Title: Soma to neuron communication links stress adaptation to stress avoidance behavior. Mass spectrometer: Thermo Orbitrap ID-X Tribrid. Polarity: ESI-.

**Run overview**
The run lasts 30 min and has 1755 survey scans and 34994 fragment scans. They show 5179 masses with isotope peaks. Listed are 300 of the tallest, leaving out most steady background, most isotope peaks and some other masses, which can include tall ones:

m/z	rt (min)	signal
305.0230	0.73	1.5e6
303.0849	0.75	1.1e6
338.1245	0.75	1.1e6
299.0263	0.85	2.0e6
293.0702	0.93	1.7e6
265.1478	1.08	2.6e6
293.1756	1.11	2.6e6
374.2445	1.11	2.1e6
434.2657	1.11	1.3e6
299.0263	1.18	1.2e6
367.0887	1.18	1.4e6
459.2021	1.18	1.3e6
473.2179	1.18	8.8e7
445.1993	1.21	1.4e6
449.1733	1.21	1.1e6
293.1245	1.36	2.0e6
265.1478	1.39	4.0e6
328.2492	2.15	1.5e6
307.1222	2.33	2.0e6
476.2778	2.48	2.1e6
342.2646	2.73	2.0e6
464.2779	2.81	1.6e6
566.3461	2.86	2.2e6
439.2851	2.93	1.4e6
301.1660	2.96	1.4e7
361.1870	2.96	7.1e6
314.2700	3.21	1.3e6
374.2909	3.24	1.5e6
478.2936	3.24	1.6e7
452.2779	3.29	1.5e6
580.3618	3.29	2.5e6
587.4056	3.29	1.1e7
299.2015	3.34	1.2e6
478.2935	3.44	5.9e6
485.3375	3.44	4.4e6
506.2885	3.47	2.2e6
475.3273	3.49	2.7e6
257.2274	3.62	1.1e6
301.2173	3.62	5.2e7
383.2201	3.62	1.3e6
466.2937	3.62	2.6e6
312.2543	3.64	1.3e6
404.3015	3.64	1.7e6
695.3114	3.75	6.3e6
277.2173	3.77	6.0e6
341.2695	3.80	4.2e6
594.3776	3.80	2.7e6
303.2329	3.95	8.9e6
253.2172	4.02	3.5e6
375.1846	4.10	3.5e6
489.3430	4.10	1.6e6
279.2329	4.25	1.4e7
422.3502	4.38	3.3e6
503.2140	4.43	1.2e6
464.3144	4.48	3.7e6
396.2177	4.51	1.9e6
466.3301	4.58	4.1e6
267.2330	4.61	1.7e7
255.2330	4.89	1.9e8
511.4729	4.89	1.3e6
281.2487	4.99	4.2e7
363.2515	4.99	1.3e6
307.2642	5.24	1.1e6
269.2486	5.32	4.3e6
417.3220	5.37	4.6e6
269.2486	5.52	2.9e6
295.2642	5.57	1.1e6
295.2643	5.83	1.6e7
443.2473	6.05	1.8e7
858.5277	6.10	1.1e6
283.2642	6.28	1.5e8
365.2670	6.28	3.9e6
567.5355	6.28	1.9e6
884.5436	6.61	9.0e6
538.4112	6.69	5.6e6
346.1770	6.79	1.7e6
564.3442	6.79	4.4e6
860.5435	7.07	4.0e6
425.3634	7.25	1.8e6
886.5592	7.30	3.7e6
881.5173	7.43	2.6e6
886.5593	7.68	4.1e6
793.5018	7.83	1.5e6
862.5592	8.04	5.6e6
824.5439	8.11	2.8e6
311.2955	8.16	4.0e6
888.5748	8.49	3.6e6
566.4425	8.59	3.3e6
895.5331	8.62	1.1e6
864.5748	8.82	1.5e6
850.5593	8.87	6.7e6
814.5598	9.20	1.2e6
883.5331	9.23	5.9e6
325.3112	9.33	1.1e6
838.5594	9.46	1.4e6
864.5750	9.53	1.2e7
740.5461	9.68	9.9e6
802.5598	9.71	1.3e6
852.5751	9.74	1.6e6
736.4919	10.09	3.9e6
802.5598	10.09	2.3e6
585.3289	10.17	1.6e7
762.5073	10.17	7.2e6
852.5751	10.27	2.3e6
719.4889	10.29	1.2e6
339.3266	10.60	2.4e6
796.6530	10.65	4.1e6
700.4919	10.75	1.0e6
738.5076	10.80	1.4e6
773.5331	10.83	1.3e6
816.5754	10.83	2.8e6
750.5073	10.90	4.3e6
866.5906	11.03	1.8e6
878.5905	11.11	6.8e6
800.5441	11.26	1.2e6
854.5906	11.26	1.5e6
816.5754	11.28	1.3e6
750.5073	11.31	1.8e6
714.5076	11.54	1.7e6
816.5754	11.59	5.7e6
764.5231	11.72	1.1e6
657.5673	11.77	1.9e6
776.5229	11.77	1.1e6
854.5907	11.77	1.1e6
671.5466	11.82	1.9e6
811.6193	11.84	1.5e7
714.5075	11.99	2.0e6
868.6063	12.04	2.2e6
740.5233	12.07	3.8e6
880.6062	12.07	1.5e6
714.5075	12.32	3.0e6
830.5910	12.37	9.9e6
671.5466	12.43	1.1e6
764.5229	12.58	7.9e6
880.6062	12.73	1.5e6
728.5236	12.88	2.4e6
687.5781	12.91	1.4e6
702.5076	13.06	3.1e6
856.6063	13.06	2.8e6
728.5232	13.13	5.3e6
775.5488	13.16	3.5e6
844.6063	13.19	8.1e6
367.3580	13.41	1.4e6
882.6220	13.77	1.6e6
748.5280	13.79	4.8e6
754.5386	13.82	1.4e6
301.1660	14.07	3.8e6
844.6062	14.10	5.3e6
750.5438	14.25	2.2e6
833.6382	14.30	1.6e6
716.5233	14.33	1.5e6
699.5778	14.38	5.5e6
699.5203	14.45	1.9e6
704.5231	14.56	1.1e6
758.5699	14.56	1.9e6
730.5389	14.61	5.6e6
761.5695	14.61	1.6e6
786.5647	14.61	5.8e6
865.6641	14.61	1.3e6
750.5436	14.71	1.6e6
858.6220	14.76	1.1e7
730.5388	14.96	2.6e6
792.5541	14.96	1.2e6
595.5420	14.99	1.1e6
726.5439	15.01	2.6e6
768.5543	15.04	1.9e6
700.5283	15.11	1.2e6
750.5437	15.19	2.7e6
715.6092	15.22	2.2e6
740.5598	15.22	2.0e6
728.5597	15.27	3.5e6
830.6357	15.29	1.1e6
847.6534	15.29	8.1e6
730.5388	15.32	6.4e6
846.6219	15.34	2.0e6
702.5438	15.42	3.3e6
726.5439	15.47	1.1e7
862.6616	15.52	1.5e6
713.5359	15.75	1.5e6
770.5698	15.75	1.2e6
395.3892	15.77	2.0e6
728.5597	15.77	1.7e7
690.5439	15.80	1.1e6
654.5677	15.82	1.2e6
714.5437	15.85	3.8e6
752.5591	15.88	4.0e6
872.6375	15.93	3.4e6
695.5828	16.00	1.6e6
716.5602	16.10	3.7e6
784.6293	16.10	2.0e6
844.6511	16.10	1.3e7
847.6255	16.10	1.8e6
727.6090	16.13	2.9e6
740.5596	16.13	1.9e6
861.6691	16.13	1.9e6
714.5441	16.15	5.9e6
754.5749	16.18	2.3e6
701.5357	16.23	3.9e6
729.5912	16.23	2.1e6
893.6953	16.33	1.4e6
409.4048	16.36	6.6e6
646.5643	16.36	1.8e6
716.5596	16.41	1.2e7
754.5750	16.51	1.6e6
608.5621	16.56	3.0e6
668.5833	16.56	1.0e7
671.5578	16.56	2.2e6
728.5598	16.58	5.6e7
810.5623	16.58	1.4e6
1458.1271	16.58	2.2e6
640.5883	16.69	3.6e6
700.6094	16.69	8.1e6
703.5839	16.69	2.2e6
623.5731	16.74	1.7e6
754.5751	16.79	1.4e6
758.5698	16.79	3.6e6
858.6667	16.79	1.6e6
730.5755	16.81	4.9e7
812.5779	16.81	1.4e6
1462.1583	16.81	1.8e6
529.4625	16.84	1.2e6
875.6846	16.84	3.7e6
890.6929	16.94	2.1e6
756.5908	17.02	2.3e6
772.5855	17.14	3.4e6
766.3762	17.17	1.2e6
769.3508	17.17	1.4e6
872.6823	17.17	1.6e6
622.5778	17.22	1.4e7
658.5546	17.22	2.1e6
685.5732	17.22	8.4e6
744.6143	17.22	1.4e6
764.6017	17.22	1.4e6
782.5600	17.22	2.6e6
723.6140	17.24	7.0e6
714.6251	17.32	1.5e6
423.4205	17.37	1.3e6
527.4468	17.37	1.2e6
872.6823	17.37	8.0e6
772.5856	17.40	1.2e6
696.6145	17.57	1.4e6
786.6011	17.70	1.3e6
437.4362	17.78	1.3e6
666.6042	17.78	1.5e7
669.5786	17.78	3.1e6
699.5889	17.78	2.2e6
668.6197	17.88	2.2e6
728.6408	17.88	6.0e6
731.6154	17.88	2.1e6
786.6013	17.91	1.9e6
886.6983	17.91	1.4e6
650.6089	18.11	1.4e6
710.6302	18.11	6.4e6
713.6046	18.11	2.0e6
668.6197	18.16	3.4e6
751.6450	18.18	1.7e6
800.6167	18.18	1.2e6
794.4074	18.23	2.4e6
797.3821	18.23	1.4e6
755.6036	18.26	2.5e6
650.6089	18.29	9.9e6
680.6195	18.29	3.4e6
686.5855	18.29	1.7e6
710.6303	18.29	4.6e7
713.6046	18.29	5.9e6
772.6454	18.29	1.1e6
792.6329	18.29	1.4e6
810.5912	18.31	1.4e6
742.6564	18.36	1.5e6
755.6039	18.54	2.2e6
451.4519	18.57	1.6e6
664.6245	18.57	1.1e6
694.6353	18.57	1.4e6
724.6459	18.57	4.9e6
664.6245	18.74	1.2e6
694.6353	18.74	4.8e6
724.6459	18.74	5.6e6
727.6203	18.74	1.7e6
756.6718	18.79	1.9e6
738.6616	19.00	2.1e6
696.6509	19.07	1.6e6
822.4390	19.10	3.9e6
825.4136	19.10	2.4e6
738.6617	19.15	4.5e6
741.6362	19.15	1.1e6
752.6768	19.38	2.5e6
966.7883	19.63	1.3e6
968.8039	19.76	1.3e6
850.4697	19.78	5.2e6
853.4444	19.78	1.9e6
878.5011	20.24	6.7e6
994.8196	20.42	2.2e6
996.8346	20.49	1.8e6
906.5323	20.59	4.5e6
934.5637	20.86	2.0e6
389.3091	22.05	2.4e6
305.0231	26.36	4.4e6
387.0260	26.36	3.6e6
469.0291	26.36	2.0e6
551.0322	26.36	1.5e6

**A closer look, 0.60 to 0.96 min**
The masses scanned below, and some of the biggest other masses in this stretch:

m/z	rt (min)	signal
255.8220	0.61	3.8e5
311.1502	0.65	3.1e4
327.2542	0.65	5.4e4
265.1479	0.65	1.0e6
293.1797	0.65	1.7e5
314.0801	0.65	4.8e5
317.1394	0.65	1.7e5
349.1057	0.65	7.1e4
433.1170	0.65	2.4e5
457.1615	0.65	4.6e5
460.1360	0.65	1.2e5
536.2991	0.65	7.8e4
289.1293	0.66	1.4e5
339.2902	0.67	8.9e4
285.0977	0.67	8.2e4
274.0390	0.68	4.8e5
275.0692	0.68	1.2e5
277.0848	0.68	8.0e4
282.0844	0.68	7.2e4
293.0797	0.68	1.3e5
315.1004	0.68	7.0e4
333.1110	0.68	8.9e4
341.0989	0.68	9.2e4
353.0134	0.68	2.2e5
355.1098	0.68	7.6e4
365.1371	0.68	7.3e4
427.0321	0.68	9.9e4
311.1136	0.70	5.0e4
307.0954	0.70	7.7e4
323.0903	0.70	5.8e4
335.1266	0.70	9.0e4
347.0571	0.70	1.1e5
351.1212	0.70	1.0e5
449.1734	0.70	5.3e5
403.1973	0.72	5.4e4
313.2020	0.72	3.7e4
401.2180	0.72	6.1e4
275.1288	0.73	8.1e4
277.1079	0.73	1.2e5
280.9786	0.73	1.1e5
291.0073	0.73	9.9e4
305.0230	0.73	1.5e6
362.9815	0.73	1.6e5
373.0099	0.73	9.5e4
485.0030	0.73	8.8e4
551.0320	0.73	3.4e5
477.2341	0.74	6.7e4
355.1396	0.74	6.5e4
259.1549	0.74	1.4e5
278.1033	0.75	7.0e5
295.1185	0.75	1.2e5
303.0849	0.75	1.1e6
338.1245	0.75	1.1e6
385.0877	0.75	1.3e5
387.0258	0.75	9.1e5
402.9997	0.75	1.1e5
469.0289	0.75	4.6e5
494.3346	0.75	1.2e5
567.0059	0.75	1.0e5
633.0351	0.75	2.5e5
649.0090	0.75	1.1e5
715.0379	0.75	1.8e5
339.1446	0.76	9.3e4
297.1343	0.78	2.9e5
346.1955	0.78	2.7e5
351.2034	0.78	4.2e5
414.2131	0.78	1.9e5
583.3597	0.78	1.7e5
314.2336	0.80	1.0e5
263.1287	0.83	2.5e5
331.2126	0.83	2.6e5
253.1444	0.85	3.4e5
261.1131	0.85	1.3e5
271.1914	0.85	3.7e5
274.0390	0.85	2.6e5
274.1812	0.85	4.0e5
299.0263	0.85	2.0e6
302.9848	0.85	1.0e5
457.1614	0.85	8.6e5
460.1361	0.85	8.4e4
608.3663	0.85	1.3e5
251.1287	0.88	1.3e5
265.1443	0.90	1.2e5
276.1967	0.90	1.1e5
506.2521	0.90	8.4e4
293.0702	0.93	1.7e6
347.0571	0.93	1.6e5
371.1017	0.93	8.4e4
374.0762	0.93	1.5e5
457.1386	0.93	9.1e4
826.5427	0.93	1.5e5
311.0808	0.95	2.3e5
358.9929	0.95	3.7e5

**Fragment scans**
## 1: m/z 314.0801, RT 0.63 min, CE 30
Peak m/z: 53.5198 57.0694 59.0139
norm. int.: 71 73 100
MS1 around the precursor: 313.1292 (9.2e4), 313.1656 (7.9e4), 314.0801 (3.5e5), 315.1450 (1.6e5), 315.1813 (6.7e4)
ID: Ion formula probably C14H17ClNO5-. Another ion of the same compound would help confirm this. Some main peaks are unassigned, so the spectrum may be mixed.

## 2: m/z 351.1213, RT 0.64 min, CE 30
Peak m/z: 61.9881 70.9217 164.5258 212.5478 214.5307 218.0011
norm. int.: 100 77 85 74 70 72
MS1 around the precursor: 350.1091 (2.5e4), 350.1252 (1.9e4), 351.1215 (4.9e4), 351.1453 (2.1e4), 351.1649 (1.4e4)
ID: Ion formula probably C15H24ClO7-. Another ion of the same compound would help confirm this. Some main peaks are unassigned, so the spectrum may be mixed. The spectrum may be mixed.

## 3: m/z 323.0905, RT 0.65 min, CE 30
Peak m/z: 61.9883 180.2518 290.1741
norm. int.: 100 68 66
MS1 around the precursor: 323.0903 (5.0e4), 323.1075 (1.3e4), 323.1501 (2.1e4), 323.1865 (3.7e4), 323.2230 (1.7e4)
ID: Ion formula probably C13H20ClO7-. Another ion of the same compound would help confirm this. Some main peaks are unassigned, so the spectrum may be mixed. The spectrum may be mixed.

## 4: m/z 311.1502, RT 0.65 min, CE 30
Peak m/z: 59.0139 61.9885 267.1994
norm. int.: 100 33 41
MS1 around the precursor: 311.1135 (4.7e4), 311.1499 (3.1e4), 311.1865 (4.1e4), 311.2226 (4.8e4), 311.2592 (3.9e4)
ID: Ion formula probably C16H23O6-. Another ion of the same compound would help confirm this. The spectrum may be mixed.
Peaks: 59.0139 = C2H3O2-

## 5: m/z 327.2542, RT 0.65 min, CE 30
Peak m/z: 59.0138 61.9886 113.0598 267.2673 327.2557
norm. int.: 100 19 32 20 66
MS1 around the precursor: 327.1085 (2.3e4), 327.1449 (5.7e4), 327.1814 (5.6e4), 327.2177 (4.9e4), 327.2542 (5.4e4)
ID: Ion formula probably C19H35O4-. The spectrum may be mixed.
Peaks: 327.2557 = precursor; 59.0138 = C2H3O2-

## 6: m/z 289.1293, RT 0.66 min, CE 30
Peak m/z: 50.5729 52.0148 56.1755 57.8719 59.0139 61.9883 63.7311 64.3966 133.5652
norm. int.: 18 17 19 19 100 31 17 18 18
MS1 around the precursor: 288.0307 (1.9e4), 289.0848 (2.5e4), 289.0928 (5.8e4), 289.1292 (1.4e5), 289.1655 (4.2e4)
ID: Ion formula probably C13H21O7-. Some main peaks are unassigned, so the spectrum may be mixed.

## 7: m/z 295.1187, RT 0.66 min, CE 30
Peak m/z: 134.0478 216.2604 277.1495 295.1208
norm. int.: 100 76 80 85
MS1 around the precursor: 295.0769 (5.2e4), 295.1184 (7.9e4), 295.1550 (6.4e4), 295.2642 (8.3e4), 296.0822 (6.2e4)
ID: Ion formula probably C15H19O6-. This scan alone may not settle the call. The spectrum may be mixed.

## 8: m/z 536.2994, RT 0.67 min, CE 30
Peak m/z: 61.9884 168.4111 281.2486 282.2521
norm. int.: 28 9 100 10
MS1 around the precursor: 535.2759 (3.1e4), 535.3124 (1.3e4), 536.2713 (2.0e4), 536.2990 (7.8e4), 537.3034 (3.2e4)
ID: Ion formula probably C25H47NO9P-.
Peaks: 281.2486 = C18H33O2-

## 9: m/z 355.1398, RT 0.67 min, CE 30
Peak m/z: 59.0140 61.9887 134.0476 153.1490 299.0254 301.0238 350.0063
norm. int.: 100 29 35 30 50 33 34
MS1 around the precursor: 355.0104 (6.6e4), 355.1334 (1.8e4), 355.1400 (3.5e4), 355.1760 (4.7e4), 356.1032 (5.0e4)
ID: The ion is C17H23O8-. This scan alone may not settle the call. Some main peaks are unassigned, so the spectrum may be mixed. The spectrum may be mixed.

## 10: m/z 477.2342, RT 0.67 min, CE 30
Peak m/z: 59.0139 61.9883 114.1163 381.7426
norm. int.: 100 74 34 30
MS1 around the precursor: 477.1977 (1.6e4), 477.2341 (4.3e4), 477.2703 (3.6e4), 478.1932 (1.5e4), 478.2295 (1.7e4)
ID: Ion formula probably C22H37O11-. This scan alone may not settle the call. Some main peaks are unassigned, so the spectrum may be mixed. The spectrum may be mixed.

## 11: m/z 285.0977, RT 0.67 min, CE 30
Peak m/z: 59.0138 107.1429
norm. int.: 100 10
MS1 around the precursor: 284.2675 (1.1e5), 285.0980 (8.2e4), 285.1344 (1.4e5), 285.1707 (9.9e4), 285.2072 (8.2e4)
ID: The ion is C13H17O7-. This scan alone may not settle the call. The spectrum may be mixed.
Peaks: 59.0138 = C2H3O2-

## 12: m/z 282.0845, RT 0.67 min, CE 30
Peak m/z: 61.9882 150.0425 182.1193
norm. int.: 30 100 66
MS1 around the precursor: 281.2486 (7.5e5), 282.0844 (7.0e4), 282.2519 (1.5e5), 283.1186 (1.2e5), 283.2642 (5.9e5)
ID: Ion formula probably C10H12N5O5-. This scan alone may not settle the call. The spectrum may be mixed.
Peaks: 150.0425 = C5H4N5O-

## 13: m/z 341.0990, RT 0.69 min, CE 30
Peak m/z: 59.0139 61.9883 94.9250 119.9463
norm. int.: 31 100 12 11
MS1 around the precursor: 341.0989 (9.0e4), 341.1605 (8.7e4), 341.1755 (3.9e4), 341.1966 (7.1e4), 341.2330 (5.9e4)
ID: Ion formula probably C14H17N2O8-. This scan alone may not settle the call. The spectrum may be mixed.
Peaks: 59.0139 = C2H3O2-

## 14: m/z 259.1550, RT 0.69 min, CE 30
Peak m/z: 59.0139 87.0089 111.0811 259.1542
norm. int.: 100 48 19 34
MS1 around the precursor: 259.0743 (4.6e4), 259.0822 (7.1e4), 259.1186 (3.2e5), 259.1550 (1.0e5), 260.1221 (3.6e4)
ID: The ion is C13H23O5-.
Peaks: 259.1542 = precursor; 111.0811 = C7H11O-; 87.0089 = C3H3O3-; 59.0139 = C2H3O2-

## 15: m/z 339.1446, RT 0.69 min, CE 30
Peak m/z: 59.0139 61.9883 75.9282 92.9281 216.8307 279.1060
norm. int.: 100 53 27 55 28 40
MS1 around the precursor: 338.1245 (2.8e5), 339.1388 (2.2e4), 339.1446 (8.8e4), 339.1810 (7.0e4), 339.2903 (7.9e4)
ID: Ion formula probably C17H23O7-. This scan alone may not settle the call. The spectrum may be mixed.

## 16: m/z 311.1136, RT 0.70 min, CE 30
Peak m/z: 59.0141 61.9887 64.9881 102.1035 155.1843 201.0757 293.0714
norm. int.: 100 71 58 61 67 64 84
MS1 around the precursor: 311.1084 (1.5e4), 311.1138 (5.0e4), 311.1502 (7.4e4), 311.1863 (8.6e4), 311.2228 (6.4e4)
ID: Ion formula probably C15H19O7-. Another ion of the same compound would help confirm this. The spectrum may be mixed.

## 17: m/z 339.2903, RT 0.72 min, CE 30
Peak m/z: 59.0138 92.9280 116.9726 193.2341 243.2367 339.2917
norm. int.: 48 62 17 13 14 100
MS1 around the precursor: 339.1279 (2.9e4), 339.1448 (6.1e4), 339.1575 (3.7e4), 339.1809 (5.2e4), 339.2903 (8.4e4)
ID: Ion formula probably C21H39O3-. This scan alone may not settle the call. The spectrum may be mixed.

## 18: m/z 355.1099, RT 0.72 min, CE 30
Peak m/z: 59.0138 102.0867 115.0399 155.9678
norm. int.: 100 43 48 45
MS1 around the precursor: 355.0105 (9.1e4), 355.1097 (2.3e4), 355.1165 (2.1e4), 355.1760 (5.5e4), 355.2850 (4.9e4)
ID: C13H24ClN2O5S-; most likely C13H24N2O5S as [M+Cl]-. No structure assigned. Another ion of the same compound would help confirm this. The spectrum may be mixed.
Peaks: 155.9678 = C6H3ClNS-; 115.0399 = C5H7O3-; 59.0138 = C2H3O2-

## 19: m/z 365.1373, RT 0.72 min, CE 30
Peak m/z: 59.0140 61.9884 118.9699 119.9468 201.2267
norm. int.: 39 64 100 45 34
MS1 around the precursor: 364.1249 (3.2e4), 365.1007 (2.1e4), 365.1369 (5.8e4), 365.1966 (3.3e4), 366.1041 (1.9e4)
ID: Ion formula probably C14H25N2O7S-. Another ion of the same compound would help confirm this. Some main peaks are unassigned, so the spectrum may be mixed. The spectrum may be mixed.

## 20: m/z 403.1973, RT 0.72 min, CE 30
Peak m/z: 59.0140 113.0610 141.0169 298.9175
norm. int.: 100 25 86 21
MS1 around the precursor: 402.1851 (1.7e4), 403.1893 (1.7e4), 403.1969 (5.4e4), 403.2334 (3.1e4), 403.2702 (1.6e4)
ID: The ion is C19H31O9-. This scan alone may not settle the call. The spectrum may be mixed.
Peaks: 113.0610 = C6H9O2-; 59.0140 = C2H3O2-

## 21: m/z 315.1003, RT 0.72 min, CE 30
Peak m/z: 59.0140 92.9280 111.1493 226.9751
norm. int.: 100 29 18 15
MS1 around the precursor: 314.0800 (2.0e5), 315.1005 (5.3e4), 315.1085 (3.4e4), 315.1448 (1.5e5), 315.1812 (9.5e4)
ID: Ion formula probably C15H20ClO5-. Another ion of the same compound would help confirm this. The spectrum may be mixed.
Peaks: 59.0140 = C2H3O2-

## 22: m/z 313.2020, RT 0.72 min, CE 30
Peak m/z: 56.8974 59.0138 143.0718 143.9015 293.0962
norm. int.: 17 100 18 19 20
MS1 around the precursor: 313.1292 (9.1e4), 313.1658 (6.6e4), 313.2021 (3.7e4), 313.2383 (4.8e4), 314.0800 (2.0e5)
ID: The ion is C17H29O5-.
Peaks: 143.0718 = C7H11O3-; 59.0138 = C2H3O2-

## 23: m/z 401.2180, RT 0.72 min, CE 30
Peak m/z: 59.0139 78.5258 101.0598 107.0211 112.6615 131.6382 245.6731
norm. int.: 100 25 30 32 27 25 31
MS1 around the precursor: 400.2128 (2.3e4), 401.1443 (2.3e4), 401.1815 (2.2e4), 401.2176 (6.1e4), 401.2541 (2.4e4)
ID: Ion formula probably C20H33O8-. Some main peaks are unassigned, so the spectrum may be mixed. The spectrum may be mixed.

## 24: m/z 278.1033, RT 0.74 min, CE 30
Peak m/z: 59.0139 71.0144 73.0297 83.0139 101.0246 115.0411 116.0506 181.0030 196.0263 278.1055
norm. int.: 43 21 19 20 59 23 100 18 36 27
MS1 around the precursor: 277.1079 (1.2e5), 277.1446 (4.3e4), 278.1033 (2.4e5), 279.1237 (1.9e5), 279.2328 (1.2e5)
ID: Ion formula probably C14H16NO5-.
Chance of each structure for C14H17NO5 [M-H]-: iglu#1, OCC1OC(n2ccc3ccccc32)C(O)C(O)C1O (0.25); none of these (0.75)
Peaks: 278.1055 = precursor; 116.0506 = C8H6N-; 115.0411 = C5H7O3-; 101.0246 = C4H5O3-; 83.0139 = C4H3O2-; 73.0297 = C3H5O2-; 71.0144 = C3H3O2-; 59.0139 = C2H3O2-

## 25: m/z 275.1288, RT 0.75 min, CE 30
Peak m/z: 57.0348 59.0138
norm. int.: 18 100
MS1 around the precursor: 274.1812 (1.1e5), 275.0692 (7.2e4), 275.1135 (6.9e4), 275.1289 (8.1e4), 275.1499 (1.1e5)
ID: Ion formula probably C16H19O4-. This scan alone may not settle the call. The spectrum may be mixed.
Peaks: 59.0138 = C2H3O2-; 57.0348 = C3H5O-

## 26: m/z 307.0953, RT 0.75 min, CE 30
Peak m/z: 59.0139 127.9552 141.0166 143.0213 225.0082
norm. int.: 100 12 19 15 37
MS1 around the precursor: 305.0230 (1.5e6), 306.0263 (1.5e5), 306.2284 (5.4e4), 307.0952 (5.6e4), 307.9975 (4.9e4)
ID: Ion formula probably C13H20ClO6-. Another ion of the same compound would help confirm this. The spectrum may be mixed.
Peaks: 59.0139 = C2H3O2-

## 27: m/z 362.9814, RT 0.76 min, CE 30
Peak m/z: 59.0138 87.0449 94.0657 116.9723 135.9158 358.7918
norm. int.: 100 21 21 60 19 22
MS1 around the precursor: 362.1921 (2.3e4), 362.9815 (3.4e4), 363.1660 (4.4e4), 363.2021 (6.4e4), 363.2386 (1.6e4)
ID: Probably not a sample metabolite as such: salt cluster ion, C8H12O8ClNa4-. This scan alone may not settle the call. The spectrum may be mixed.

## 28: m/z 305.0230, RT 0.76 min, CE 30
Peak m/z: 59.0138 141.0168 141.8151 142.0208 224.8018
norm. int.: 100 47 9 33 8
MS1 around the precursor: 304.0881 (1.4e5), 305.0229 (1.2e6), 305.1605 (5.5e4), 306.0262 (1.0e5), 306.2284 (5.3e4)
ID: Probably not a sample metabolite as such: salt cluster ion, C8H12O8Na3-.

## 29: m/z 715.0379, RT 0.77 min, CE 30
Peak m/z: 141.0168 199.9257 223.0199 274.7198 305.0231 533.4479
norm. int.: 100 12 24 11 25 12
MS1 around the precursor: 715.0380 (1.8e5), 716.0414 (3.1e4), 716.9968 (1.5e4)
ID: Probably not a sample metabolite as such: salt cluster ion, C18H27O18Na8-.

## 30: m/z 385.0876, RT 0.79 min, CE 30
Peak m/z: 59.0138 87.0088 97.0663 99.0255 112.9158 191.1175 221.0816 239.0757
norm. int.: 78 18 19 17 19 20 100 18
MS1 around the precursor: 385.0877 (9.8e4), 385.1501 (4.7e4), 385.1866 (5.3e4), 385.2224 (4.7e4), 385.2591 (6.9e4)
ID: No confident formula. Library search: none. The spectrum may be mixed.

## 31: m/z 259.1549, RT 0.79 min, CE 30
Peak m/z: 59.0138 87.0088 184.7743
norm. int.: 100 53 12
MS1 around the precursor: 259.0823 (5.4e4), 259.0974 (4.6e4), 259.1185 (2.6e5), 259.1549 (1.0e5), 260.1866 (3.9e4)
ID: The ion is C13H23O5-.
Peaks: 87.0088 = C3H3O3-; 59.0138 = C2H3O2-

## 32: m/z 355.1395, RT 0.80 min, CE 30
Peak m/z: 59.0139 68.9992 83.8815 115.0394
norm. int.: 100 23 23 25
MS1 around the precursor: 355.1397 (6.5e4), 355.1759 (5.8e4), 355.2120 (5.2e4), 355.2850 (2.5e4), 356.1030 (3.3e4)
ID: The ion is C17H23O8-.
Peaks: 115.0394 = C5H7O3-; 59.0139 = C2H3O2-

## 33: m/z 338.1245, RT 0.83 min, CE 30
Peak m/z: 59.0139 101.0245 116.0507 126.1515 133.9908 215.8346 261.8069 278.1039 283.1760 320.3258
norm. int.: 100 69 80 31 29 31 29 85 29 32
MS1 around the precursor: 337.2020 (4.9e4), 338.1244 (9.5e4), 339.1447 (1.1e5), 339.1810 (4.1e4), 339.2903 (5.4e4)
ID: Ion formula probably C16H20NO7-. This scan alone may not settle the call.
Peaks: 278.1039 = C14H16NO5- (loss of C2H4O2); 116.0507 = C8H6N-; 101.0245 = C4H5O3-; 59.0139 = C2H3O2-

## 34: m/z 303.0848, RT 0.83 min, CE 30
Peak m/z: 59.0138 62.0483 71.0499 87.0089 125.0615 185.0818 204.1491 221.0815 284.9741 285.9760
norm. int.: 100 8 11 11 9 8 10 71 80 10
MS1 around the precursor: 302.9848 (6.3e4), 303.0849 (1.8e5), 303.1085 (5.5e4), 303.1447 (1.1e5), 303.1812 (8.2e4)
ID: No confident formula. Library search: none. The spectrum may be mixed.

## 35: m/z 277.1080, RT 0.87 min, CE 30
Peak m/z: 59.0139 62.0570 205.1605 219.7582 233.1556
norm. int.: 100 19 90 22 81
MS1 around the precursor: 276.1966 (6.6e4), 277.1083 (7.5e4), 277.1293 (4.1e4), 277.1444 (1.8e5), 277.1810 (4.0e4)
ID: The ion is C15H17O5-. This scan alone may not settle the call. Some main peaks are unassigned, so the spectrum may be mixed. The spectrum may be mixed.

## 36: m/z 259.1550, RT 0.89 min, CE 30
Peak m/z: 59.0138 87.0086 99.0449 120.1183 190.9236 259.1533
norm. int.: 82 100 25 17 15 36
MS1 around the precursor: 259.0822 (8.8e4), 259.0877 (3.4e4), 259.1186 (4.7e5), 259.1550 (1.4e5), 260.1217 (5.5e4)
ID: The ion is C13H23O5-.
Peaks: 259.1533 = precursor; 99.0449 = C5H7O2-; 87.0086 = C3H3O3-; 59.0138 = C2H3O2-

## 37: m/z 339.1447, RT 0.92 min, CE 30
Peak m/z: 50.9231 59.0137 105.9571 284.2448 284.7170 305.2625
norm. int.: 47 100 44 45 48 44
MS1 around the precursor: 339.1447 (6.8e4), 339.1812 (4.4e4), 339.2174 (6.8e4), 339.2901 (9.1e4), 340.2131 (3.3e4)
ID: Ion formula probably C17H23O7-. This scan alone may not settle the call. The spectrum may be mixed.

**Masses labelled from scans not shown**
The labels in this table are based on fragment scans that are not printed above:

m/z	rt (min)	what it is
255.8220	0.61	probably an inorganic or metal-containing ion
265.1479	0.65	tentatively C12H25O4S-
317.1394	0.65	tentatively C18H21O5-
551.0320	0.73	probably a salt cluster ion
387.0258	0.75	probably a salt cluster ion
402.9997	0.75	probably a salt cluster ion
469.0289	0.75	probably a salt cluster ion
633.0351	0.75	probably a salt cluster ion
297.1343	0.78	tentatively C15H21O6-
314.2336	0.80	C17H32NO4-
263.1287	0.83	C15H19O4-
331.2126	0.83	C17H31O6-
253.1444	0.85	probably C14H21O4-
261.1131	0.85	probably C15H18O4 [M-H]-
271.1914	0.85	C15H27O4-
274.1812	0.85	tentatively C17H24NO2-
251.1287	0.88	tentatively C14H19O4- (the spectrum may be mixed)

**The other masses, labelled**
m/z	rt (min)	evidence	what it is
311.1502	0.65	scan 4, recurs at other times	tentatively C16H23O6- (the spectrum may be mixed) (perhaps background, or a peak's tail)
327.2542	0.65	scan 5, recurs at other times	tentatively C19H35O4- (the spectrum may be mixed) (perhaps background, or a peak's tail)
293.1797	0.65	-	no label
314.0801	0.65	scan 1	tentatively C14H17ClNO5- (the spectrum may be mixed)
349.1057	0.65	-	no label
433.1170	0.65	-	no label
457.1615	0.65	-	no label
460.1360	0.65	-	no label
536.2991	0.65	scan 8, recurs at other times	tentatively C25H47NO9P- (perhaps background, or a peak's tail)
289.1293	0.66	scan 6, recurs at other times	tentatively C13H21O7- (the spectrum may be mixed) (perhaps background, or a peak's tail)
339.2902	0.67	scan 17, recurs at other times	tentatively C21H39O3- (the spectrum may be mixed) (perhaps background, or a peak's tail)
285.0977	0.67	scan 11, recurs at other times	probably C13H17O7- (the spectrum may be mixed) (perhaps background, or a peak's tail)
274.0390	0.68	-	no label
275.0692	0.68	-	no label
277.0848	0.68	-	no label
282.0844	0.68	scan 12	tentatively C10H12N5O5- (the spectrum may be mixed)
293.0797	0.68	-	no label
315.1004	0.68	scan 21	tentatively C15H20ClO5- (the spectrum may be mixed)
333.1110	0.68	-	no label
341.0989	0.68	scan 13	tentatively C14H17N2O8- (the spectrum may be mixed)
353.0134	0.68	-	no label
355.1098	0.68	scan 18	probably C13H24N2O5S [M+Cl]- (the spectrum may be mixed)
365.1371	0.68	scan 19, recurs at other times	tentatively C14H25N2O7S- (the spectrum may be mixed) (perhaps background, or a peak's tail)
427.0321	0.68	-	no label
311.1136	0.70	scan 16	tentatively C15H19O7- (the spectrum may be mixed)
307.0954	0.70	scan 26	tentatively C13H20ClO6- (the spectrum may be mixed)
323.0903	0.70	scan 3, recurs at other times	tentatively C13H20ClO7- (the spectrum may be mixed) (perhaps background, or a peak's tail)
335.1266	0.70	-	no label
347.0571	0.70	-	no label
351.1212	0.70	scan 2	tentatively C15H24ClO7- (the spectrum may be mixed)
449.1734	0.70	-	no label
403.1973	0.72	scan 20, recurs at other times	probably C19H31O9- (the spectrum may be mixed) (perhaps background, or a peak's tail)
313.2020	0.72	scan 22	C17H29O5-
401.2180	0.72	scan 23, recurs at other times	tentatively C20H33O8- (the spectrum may be mixed) (perhaps background, or a peak's tail)
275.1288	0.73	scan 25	tentatively C16H19O4- (the spectrum may be mixed)
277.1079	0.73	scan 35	probably C15H17O5- (the spectrum may be mixed)
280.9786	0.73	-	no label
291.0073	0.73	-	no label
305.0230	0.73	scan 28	probably a salt cluster ion
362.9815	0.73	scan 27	probably a salt cluster ion
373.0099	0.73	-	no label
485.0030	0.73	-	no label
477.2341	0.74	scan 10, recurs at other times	tentatively C22H37O11- (the spectrum may be mixed) (perhaps background, or a peak's tail)
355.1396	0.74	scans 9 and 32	probably C17H23O8- (the spectrum may be mixed)
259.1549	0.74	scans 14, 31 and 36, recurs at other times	C13H23O5- (perhaps background, or a peak's tail)
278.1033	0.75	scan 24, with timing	C14H16NO5-, probably an in-source fragment of the molecule that gives 338.1245 (tentatively C16H20NO7-)
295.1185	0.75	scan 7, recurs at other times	tentatively C15H19O6- (the spectrum may be mixed) (perhaps background, or a peak's tail)
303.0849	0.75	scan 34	no label
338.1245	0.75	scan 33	tentatively C16H20NO7-
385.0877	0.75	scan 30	no label
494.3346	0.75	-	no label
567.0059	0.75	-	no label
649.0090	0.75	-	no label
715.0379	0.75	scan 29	probably a salt cluster ion
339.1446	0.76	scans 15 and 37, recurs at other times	tentatively C17H23O7- (the spectrum may be mixed) (perhaps background, or a peak's tail)
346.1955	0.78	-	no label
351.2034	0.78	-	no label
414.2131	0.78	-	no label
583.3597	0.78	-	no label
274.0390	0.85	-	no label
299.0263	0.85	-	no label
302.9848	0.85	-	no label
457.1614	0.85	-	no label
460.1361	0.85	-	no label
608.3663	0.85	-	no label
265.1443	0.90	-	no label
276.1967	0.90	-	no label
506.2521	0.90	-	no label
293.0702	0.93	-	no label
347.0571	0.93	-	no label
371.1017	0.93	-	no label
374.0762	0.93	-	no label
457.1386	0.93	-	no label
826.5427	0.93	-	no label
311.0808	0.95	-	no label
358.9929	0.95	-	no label